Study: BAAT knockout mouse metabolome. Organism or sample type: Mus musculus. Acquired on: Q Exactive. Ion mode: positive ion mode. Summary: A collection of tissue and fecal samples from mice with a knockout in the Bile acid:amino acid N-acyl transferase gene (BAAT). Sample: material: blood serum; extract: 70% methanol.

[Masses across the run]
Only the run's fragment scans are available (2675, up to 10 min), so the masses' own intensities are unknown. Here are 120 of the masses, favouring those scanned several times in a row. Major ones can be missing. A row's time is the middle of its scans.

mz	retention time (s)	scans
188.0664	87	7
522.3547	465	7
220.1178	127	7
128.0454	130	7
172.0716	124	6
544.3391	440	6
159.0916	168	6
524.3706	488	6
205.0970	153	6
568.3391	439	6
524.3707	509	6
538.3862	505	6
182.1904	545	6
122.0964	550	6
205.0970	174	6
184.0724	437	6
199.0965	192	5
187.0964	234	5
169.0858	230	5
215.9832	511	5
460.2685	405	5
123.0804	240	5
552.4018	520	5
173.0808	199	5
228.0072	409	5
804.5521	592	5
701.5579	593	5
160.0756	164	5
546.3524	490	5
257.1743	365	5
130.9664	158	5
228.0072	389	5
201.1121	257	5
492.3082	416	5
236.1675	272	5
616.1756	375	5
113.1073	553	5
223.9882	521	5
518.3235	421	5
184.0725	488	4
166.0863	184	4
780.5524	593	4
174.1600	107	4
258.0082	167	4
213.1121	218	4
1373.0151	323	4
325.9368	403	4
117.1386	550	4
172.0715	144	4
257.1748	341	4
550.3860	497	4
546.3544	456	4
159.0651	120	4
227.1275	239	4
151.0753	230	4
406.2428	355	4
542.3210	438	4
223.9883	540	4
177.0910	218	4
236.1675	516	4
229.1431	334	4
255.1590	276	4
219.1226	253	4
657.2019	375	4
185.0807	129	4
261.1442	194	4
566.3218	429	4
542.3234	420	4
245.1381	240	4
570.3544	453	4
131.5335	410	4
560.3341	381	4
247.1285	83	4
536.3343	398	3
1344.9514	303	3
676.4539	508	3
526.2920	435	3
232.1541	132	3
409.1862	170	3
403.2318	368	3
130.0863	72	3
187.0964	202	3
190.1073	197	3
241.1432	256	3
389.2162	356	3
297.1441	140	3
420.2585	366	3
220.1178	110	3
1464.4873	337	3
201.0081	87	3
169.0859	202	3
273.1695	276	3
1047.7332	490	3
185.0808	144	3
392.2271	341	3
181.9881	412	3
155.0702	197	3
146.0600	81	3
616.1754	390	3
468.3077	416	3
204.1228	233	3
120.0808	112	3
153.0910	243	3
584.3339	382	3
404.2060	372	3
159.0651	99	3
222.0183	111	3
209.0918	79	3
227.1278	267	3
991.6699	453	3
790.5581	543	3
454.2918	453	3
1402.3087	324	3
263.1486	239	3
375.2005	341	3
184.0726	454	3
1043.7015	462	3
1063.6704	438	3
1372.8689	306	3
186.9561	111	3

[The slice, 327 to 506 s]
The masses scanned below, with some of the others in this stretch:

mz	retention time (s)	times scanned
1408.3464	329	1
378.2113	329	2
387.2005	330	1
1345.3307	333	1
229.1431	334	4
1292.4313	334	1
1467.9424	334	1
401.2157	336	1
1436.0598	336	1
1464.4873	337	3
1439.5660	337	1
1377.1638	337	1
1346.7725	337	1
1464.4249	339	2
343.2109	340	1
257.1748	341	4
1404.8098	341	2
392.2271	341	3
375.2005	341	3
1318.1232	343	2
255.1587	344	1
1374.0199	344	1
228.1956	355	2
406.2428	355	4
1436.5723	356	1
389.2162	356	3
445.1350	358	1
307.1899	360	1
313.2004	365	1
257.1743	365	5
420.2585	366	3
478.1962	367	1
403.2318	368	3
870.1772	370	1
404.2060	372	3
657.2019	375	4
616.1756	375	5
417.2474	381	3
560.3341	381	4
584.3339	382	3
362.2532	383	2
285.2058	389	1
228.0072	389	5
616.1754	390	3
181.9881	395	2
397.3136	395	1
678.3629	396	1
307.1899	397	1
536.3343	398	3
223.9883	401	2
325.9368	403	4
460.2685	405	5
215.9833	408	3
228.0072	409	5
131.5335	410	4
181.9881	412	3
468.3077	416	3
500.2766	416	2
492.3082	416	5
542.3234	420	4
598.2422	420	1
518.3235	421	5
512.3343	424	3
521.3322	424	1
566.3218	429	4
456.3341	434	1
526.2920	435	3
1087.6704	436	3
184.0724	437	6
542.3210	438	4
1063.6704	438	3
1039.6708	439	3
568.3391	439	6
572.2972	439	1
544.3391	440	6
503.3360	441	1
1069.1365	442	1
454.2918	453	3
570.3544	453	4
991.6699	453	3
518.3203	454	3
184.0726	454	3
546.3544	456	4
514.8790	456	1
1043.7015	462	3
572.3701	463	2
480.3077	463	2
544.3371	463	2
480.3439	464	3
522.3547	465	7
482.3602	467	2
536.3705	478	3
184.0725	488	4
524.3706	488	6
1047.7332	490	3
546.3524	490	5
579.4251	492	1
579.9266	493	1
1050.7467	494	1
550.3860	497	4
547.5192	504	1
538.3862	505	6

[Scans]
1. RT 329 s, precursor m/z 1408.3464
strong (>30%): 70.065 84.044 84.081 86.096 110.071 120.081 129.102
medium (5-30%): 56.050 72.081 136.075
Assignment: By mass alone: 136.075 C8H10NO+, 129.102 C6H13N2O+, 120.081 C8H10N+, 110.071 C5H8N3+, 86.096 C5H12N+, 84.081 C5H10N+, 84.044 C4H6NO+, 72.081 C4H10N+, 70.065 C4H8N+, 56.050 C3H6N+. Possible markers: 136.075 (tyrosine immonium), 120.081 (phenylalanine immonium), 110.071 (histidine immonium).

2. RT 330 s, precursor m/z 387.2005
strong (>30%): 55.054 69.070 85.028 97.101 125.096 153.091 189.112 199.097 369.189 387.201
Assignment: The ion is C19H31O8+. Confidence 0.94.
Peak assignments: 55.054 C4H7+; 69.070 C5H9+; 85.028 C4H5O2+; 97.101 C7H13+; 125.096 C8H13O+; 153.091 C9H13O2+; 189.112 C9H17O4+; 199.097 C10H15O4+; 369.189 C19H29O7+ (H2O lost); 387.201 C19H31O8+ precursor

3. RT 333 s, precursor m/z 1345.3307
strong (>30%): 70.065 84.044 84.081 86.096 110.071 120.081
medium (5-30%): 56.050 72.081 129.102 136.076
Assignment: By mass alone: 136.076 C8H10NO+, 129.102 C6H13N2O+, 120.081 C8H10N+, 110.071 C5H8N3+, 86.096 C5H12N+, 84.081 C5H10N+, 84.044 C4H6NO+, 72.081 C4H10N+, 70.065 C4H8N+, 56.050 C3H6N+. Possible markers: 136.076 (tyrosine immonium), 120.081 (phenylalanine immonium), 110.071 (histidine immonium).

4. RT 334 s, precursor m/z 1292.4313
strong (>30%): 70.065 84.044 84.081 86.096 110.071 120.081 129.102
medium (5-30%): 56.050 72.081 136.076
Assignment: By mass alone: 136.076 C8H10NO+, 129.102 C6H13N2O+, 120.081 C8H10N+, 110.071 C5H8N3+, 86.096 C5H12N+, 84.081 C5H10N+, 84.044 C4H6NO+, 72.081 C4H10N+, 70.065 C4H8N+, 56.050 C3H6N+. Possible markers: 136.076 (tyrosine immonium), 120.081 (phenylalanine immonium), 110.071 (histidine immonium).

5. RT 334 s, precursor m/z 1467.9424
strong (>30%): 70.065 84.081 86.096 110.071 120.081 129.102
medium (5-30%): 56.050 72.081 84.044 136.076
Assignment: By mass alone: 136.076 C8H10NO+, 129.102 C6H13N2O+, 120.081 C8H10N+, 110.071 C5H8N3+, 86.096 C5H12N+, 84.081 C5H10N+, 84.044 C4H6NO+, 72.081 C4H10N+, 70.065 C4H8N+, 56.050 C3H6N+. Possible markers: 136.076 (tyrosine immonium), 120.081 (phenylalanine immonium), 110.071 (histidine immonium).

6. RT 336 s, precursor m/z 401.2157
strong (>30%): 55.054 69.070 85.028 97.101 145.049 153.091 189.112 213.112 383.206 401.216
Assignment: Ion formula probably C20H33O8+. Confidence 0.69.
Peak assignments: 55.054 C4H7+; 69.070 C5H9+; 85.028 C4H5O2+; 97.101 C7H13+; 145.049 C6H9O4+; 153.091 C9H13O2+; 189.112 C9H17O4+; 213.112 C11H17O4+; 383.206 C20H31O7+ (H2O lost); 401.216 C20H33O8+ precursor

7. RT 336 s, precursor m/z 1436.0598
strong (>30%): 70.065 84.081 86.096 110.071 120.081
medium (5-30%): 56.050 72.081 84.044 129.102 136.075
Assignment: By mass alone: 136.075 C8H10NO+, 129.102 C6H13N2O+, 120.081 C8H10N+, 110.071 C5H8N3+, 86.096 C5H12N+, 84.081 C5H10N+, 84.044 C4H6NO+, 72.081 C4H10N+, 70.065 C4H8N+, 56.050 C3H6N+. Possible markers: 136.075 (tyrosine immonium), 120.081 (phenylalanine immonium), 110.071 (histidine immonium).

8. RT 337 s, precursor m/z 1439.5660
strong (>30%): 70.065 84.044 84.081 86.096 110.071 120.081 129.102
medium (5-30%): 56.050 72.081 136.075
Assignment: By mass alone: 129.102 C6H13N2O+, 120.081 C8H10N+, 110.071 C5H8N3+, 86.096 C5H12N+, 84.081 C5H10N+, 84.044 C4H6NO+, 72.081 C4H10N+, 70.065 C4H8N+, 56.050 C3H6N+. Possible markers: 120.081 (phenylalanine immonium), 110.071 (histidine immonium), 86.096 (leucine or isoleucine immonium).

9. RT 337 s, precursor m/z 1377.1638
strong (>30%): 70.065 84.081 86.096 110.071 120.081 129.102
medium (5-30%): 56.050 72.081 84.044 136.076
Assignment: By mass alone: 136.076 C8H10NO+, 129.102 C6H13N2O+, 120.081 C8H10N+, 110.071 C5H8N3+, 86.096 C5H12N+, 84.081 C5H10N+, 84.044 C4H6NO+, 72.081 C4H10N+, 70.065 C4H8N+, 56.050 C3H6N+. Possible markers: 120.081 (phenylalanine immonium), 110.071 (histidine immonium), 86.096 (leucine or isoleucine immonium).

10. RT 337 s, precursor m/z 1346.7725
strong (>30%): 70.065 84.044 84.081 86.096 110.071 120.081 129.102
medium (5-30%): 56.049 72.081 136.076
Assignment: By mass alone: 136.076 C8H10NO+, 129.102 C6H13N2O+, 120.081 C8H10N+, 110.071 C5H8N3+, 86.096 C5H12N+, 84.081 C5H10N+, 84.044 C4H6NO+, 72.081 C4H10N+, 70.065 C4H8N+, 56.049 C3H6N+. Possible markers: 120.081 (phenylalanine immonium), 110.071 (histidine immonium), 86.096 (leucine or isoleucine immonium).

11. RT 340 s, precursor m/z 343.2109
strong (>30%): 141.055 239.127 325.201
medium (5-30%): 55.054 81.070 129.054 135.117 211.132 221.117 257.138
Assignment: Likely formula C18H30O6 ([M+H]+, ion C18H31O6+). Confidence 0.94.
Peak assignments: 55.054 C4H7+; 81.070 C6H9+; 129.054 C6H9O3+; 135.117 C10H15+; 141.055 C7H9O3+; 211.132 C12H19O3+; 239.127 C13H19O4+; 257.138 C13H21O5+ (C5H10O lost); 325.201 C18H29O5+ (H2O lost)

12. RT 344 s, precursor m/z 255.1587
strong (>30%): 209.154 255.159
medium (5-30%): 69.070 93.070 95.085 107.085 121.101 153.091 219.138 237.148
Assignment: Level 3: related to the [M+H-H2O]+ ion of 2-(6-hydroxy-6-methyloctyl)-2H-furan-5-one, CCC(C)(O)CCCCCC1C=CC(=O)O1, with +CH2O2 (+46.0055 Da). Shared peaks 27, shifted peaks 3. Ion formula C14H23O4+. The scaffold is a hypothesis.
Peak assignments: 69.070 C5H9+; 93.070 C7H9+; 95.085 C7H11+; 107.085 C8H11+; 121.101 C9H13+; 153.091 C9H13O2+; 209.154 C13H21O2+ (CH2O2 lost); 219.138 C14H19O2+ (2 H2O lost); 237.148 C14H21O3+ (H2O lost); 255.159 C14H23O4+ precursor

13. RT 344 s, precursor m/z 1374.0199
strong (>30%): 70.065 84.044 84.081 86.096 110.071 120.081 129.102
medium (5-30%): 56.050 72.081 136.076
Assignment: By mass alone: 136.076 C8H10NO+, 129.102 C6H13N2O+, 120.081 C8H10N+, 110.071 C5H8N3+, 86.096 C5H12N+, 84.081 C5H10N+, 84.044 C4H6NO+, 72.081 C4H10N+, 70.065 C4H8N+, 56.050 C3H6N+. Possible markers: 136.076 (tyrosine immonium), 120.081 (phenylalanine immonium), 110.071 (histidine immonium).

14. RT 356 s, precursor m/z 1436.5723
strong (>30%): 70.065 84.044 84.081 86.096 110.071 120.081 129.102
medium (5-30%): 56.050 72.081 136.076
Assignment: By mass alone: 136.076 C8H10NO+, 129.102 C6H13N2O+, 120.081 C8H10N+, 110.071 C5H8N3+, 86.096 C5H12N+, 84.081 C5H10N+, 84.044 C4H6NO+, 72.081 C4H10N+, 70.065 C4H8N+, 56.050 C3H6N+. Possible markers: 120.081 (phenylalanine immonium), 110.071 (histidine immonium), 86.096 (leucine or isoleucine immonium).

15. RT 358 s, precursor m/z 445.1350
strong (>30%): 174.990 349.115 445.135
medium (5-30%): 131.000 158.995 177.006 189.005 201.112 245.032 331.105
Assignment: Unassigned.

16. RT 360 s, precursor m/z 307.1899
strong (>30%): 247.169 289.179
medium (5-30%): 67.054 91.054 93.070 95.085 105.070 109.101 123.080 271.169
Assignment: The ion is C18H27O4+. Confidence 0.99.
Peak assignments: 67.054 C5H7+; 91.054 C7H7+; 93.070 C7H9+; 95.085 C7H11+; 105.070 C8H9+; 109.101 C8H13+; 123.080 C8H11O+; 247.169 C16H23O2+ (C2H4O2 lost); 271.169 C18H23O2+ (2 H2O lost); 289.179 C18H25O3+ (H2O lost)

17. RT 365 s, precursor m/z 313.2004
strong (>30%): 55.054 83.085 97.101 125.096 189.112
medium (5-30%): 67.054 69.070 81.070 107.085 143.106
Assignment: Ion formula probably C17H29O5+. Confidence 0.88.
Peak assignments: 55.054 C4H7+; 67.054 C5H7+; 69.070 C5H9+; 81.070 C6H9+; 83.085 C6H11+; 97.101 C7H13+; 107.085 C8H11+; 125.096 C8H13O+; 143.106 C8H15O2+; 189.112 C9H17O4+

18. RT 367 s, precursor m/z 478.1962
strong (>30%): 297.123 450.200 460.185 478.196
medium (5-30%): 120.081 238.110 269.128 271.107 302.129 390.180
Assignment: The ion is C26H28N3O6+. Confidence 0.99. Likely class: Tetrapyrroles and derivatives.
Peak assignments: 120.081 C8H10N+; 238.110 C15H14N2O+•; 269.128 C16H17N2O2+; 271.107 C15H15N2O3+; 297.123 C17H17N2O3+; 302.129 C19H16N3O+; 390.180 C23H24N3O3+ (C3H4O3 lost); 460.185 C26H26N3O5+ (H2O lost); 478.196 C26H28N3O6+ precursor

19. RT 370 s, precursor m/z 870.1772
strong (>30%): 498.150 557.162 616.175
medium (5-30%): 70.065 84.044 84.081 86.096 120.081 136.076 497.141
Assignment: By mass alone: 136.076 C8H10NO+, 120.081 C8H10N+, 86.096 C5H12N+, 84.081 C5H10N+, 84.044 C4H6NO+, 70.065 C4H8N+. Possible markers: 86.096 (leucine or isoleucine immonium), 70.065 (proline immonium).

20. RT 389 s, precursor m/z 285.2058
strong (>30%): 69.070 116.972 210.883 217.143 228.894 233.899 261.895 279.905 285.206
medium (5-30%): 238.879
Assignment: Ion formula probably C16H29O4+. Much of the strong signal is not assigned to this ion.

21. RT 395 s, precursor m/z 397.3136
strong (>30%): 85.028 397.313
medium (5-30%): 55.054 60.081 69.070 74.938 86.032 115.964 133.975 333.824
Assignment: Ion formula probably C23H42NO4+. What was isolated is the M+1 isotope of that ion. Confidence 0.88.

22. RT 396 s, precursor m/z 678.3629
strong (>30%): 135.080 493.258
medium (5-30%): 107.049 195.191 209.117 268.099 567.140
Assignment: [M+NH4]+ of C39H48O9; best candidate, uncertain: CC(C)(c1ccc(OCC(O)CO)cc1)c1ccc(OCC(O)COc2ccc(C(C)(C)c3ccc(OCC(O)CO)cc3)cc2)cc1. Confidence 0.54. Likely class: Benzene and substituted derivatives.
Ranked candidates for C39H48O9 [M+NH4]+: 54% CC(C)(c1ccc(OCC(O)CO)cc1)c1ccc(OCC(O)COc2ccc(C(C)(C)c3ccc(OCC(O)CO)cc3)cc2)cc1; 9% COC(O)COc1ccc(C(C)(C)c2ccc(OCC(O)COc3ccc(C(C)(C)c4ccc(OCC(O)OC)cc4)cc3)cc2)cc1; 37% something else
Peak assignments: 107.049 C7H7O+; 135.080 C9H11O+; 209.117 C12H17O3+; 493.258 C30H37O6+

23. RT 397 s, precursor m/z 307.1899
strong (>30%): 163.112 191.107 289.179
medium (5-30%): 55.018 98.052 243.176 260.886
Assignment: The ion is C18H27O4+. Confidence 0.99.
Peak assignments: 55.018 C3H3O+; 163.112 C11H15O+; 191.107 C12H15O2+; 289.179 C18H25O3+ (H2O lost)

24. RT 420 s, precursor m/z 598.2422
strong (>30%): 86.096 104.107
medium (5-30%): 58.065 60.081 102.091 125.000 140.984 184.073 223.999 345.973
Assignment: Ranked ion formulas (unconfirmed): C27H40N3O10S+, score 0.11. By mass alone: 104.107 C5H14NO+, 102.091 C5H12NO+, 86.096 C5H12N+, 60.081 C3H10N+, 58.065 C3H8N+. Possible markers: 104.107 (choline).

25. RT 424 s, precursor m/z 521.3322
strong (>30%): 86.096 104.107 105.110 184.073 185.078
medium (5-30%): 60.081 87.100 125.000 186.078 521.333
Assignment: By mass alone: 104.107 C5H14NO+, 86.096 C5H12N+, 60.081 C3H10N+. Possible markers: 104.107 (choline).

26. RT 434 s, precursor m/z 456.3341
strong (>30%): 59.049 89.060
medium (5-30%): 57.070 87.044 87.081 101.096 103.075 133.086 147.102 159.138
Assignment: By mass alone: 159.138 C9H19O2+, 147.102 C7H15O3+, 133.086 C6H13O3+, 103.075 C5H11O2+, 101.096 C6H13O+, 89.060 C4H9O2+, 87.081 C5H11O+, 87.044 C4H7O2+, 59.049 C3H7O+, 57.070 C4H9+. Possible markers: 133.086 (polyethylene glycol unit), 89.060 (polyethylene glycol unit).

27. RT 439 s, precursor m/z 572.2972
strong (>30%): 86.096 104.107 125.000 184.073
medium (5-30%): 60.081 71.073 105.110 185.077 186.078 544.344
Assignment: By mass alone: 104.107 C5H14NO+, 86.096 C5H12N+, 60.081 C3H10N+. Possible markers: 104.107 (choline).

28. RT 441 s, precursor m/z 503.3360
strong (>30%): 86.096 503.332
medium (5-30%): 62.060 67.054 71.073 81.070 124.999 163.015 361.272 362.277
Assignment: By mass alone: 86.096 C5H12N+, 81.070 C6H9+, 67.054 C5H7+, 62.060 C2H8NO+.

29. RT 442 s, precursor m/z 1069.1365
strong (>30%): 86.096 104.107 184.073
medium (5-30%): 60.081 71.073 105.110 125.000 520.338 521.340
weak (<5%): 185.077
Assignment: By mass alone: 104.107 C5H14NO+, 86.096 C5H12N+, 60.081 C3H10N+. Possible markers: 104.107 (choline).

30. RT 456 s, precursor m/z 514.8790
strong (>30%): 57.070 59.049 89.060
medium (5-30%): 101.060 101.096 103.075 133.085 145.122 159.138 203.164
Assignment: By mass alone: 159.138 C9H19O2+, 145.122 C8H17O2+, 133.085 C6H13O3+, 103.075 C5H11O2+, 101.096 C6H13O+, 101.060 C5H9O2+, 89.060 C4H9O2+, 59.049 C3H7O+, 57.070 C4H9+. Possible markers: 133.085 (polyethylene glycol unit), 89.060 (polyethylene glycol unit).

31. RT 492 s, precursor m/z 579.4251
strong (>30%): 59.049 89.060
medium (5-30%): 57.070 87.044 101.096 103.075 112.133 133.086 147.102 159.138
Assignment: Level 4: C34H58O7 | [M+H]+.
Peak assignments: 57.070 C4H9+; 59.049 C3H7O+; 87.044 C4H7O2+; 101.096 C6H13O+; 103.075 C5H11O2+; 147.102 C7H15O3+; 159.138 C9H19O2+

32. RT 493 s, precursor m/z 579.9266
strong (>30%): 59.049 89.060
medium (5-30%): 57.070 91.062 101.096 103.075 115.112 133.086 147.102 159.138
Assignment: By mass alone: 159.138 C9H19O2+, 147.102 C7H15O3+, 133.086 C6H13O3+, 115.112 C7H15O+, 103.075 C5H11O2+, 101.096 C6H13O+, 89.060 C4H9O2+, 59.049 C3H7O+, 57.070 C4H9+. Possible markers: 89.060 (polyethylene glycol unit).

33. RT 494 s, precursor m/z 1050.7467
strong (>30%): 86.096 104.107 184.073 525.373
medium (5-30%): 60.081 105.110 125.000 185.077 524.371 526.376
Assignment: By mass alone: 104.107 C5H14NO+, 86.096 C5H12N+, 60.081 C3H10N+. Possible markers: 104.107 (choline).

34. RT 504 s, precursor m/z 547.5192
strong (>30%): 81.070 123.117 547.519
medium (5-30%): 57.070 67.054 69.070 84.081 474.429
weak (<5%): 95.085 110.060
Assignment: The ion is C35H67N2O2+. Confidence 0.94.
Peak assignments: 57.070 C4H9+; 67.054 C5H7+; 69.070 C5H9+; 81.070 C6H9+; 84.081 C5H10N+; 95.085 C7H11+; 110.060 C6H8NO+; 123.117 C9H15+; 474.429 C31H56NO2+ (C4H11N lost); 547.519 C35H67N2O2+ precursor

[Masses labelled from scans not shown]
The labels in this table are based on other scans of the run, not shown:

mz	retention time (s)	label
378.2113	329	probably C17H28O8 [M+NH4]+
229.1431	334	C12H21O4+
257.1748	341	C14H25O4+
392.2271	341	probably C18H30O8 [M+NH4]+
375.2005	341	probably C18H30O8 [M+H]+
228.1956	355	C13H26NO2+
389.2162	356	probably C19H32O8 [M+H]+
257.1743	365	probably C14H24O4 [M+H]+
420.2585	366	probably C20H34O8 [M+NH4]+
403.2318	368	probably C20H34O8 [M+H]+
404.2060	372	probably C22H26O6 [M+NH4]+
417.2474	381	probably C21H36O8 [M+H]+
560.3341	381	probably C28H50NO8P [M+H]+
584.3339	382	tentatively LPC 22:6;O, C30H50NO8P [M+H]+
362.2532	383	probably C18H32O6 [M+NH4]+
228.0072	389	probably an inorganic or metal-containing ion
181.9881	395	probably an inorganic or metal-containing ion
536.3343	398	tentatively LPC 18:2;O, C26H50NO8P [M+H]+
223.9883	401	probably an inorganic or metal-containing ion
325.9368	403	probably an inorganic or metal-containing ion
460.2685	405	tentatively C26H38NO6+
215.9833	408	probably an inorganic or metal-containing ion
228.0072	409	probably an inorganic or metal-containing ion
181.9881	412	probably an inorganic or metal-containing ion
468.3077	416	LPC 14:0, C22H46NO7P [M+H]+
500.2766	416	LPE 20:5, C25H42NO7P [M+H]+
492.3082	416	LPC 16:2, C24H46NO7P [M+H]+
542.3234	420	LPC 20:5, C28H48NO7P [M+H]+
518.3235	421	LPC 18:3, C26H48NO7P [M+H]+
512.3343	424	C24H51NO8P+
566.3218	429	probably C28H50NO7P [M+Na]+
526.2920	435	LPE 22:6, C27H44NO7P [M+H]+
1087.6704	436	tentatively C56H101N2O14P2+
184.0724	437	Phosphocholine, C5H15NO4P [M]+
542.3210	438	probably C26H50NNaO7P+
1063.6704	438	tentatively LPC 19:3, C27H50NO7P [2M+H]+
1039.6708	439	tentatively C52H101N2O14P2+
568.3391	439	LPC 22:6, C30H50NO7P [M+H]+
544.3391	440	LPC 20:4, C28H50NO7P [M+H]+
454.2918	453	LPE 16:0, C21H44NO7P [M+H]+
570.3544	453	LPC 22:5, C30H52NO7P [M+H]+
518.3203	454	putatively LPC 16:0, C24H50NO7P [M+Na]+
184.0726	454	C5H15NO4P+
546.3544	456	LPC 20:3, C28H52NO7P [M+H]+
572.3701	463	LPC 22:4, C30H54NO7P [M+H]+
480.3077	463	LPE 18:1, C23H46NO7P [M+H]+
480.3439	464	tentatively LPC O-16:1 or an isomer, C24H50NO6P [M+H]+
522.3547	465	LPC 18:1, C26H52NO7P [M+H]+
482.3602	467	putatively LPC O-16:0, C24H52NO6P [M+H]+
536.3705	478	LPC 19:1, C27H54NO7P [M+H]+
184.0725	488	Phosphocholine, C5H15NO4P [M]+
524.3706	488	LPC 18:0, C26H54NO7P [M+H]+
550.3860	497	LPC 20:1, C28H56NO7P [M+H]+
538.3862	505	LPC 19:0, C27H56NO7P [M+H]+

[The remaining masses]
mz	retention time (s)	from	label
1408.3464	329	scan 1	unassigned
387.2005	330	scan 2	C19H31O8+
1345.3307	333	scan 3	unassigned
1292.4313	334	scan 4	unassigned
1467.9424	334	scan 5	unassigned
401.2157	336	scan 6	tentatively C20H33O8+
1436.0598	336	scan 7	unassigned
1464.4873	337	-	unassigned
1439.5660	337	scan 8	unassigned
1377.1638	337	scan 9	unassigned
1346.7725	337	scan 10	unassigned
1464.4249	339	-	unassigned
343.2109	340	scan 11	probably C18H30O6 [M+H]+
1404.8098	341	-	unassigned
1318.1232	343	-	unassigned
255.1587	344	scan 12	C14H23O4+
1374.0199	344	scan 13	unassigned
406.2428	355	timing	probably [M+NH4]+ of the molecule that gives 389.2162 (C19H32O8)
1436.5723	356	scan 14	unassigned
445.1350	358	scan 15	unassigned
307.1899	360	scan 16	C18H27O4+
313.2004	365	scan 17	tentatively C17H29O5+
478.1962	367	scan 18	C26H28N3O6+
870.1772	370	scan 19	unassigned
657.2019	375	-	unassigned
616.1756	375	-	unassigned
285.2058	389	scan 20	tentatively C16H29O4+ (the spectrum may be mixed)
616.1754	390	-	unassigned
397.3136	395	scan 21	perhaps an isotope peak of C23H42NO4+
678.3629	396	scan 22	tentatively CC(C)(c1ccc(OCC(O)CO)cc1)c1ccc(OCC(O)COc2ccc(C(C)(C)c3ccc(OCC(O)CO)cc3)cc2)cc1, C39H48O9 [M+NH4]+, usually a lab contaminant
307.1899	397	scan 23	C18H27O4+
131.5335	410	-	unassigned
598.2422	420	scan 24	unassigned
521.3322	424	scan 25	unassigned
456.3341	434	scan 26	unassigned
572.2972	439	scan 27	unassigned
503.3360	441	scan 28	unassigned
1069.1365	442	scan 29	unassigned
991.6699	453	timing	probably [2M+H]+ of the molecule that gives 518.3203 (putatively LPC 16:0)
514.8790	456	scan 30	unassigned
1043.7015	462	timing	probably [2M+H]+ of the molecule that gives 522.3547 (LPC 18:1)
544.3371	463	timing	probably [M+Na]+ of the molecule that gives 522.3547 (LPC 18:1)
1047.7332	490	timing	probably [2M+H]+ of the molecule that gives 524.3706 (LPC 18:0)
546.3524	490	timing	probably [M+Na]+ of the molecule that gives 524.3706 (LPC 18:0)
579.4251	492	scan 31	probably C34H58O7 [M+H]+
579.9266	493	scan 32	unassigned
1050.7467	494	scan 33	unassigned
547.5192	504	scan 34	C35H67N2O2+

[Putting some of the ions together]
- At 356 s, 2 masses probably come from one molecule, C19H32O8: 389.2162 [M+H]+ and 406.2428 [M+NH4]+.
- At 454 s, 2 masses probably come from one molecule, putatively LPC 16:0 (C24H50NO7P): 518.3203 [M+Na]+ and 991.6699 [2M+H]+.
- At 465 s, 3 masses probably come from one molecule, LPC 18:1 (C26H52NO7P): 522.3547 [M+H]+, 544.3371 [M+Na]+ and 1043.7015 [2M+H]+.
- At 488 s, 3 masses probably come from one molecule, LPC 18:0 (C26H54NO7P): 524.3706 [M+H]+, 546.3524 [M+Na]+ and 1047.7332 [2M+H]+.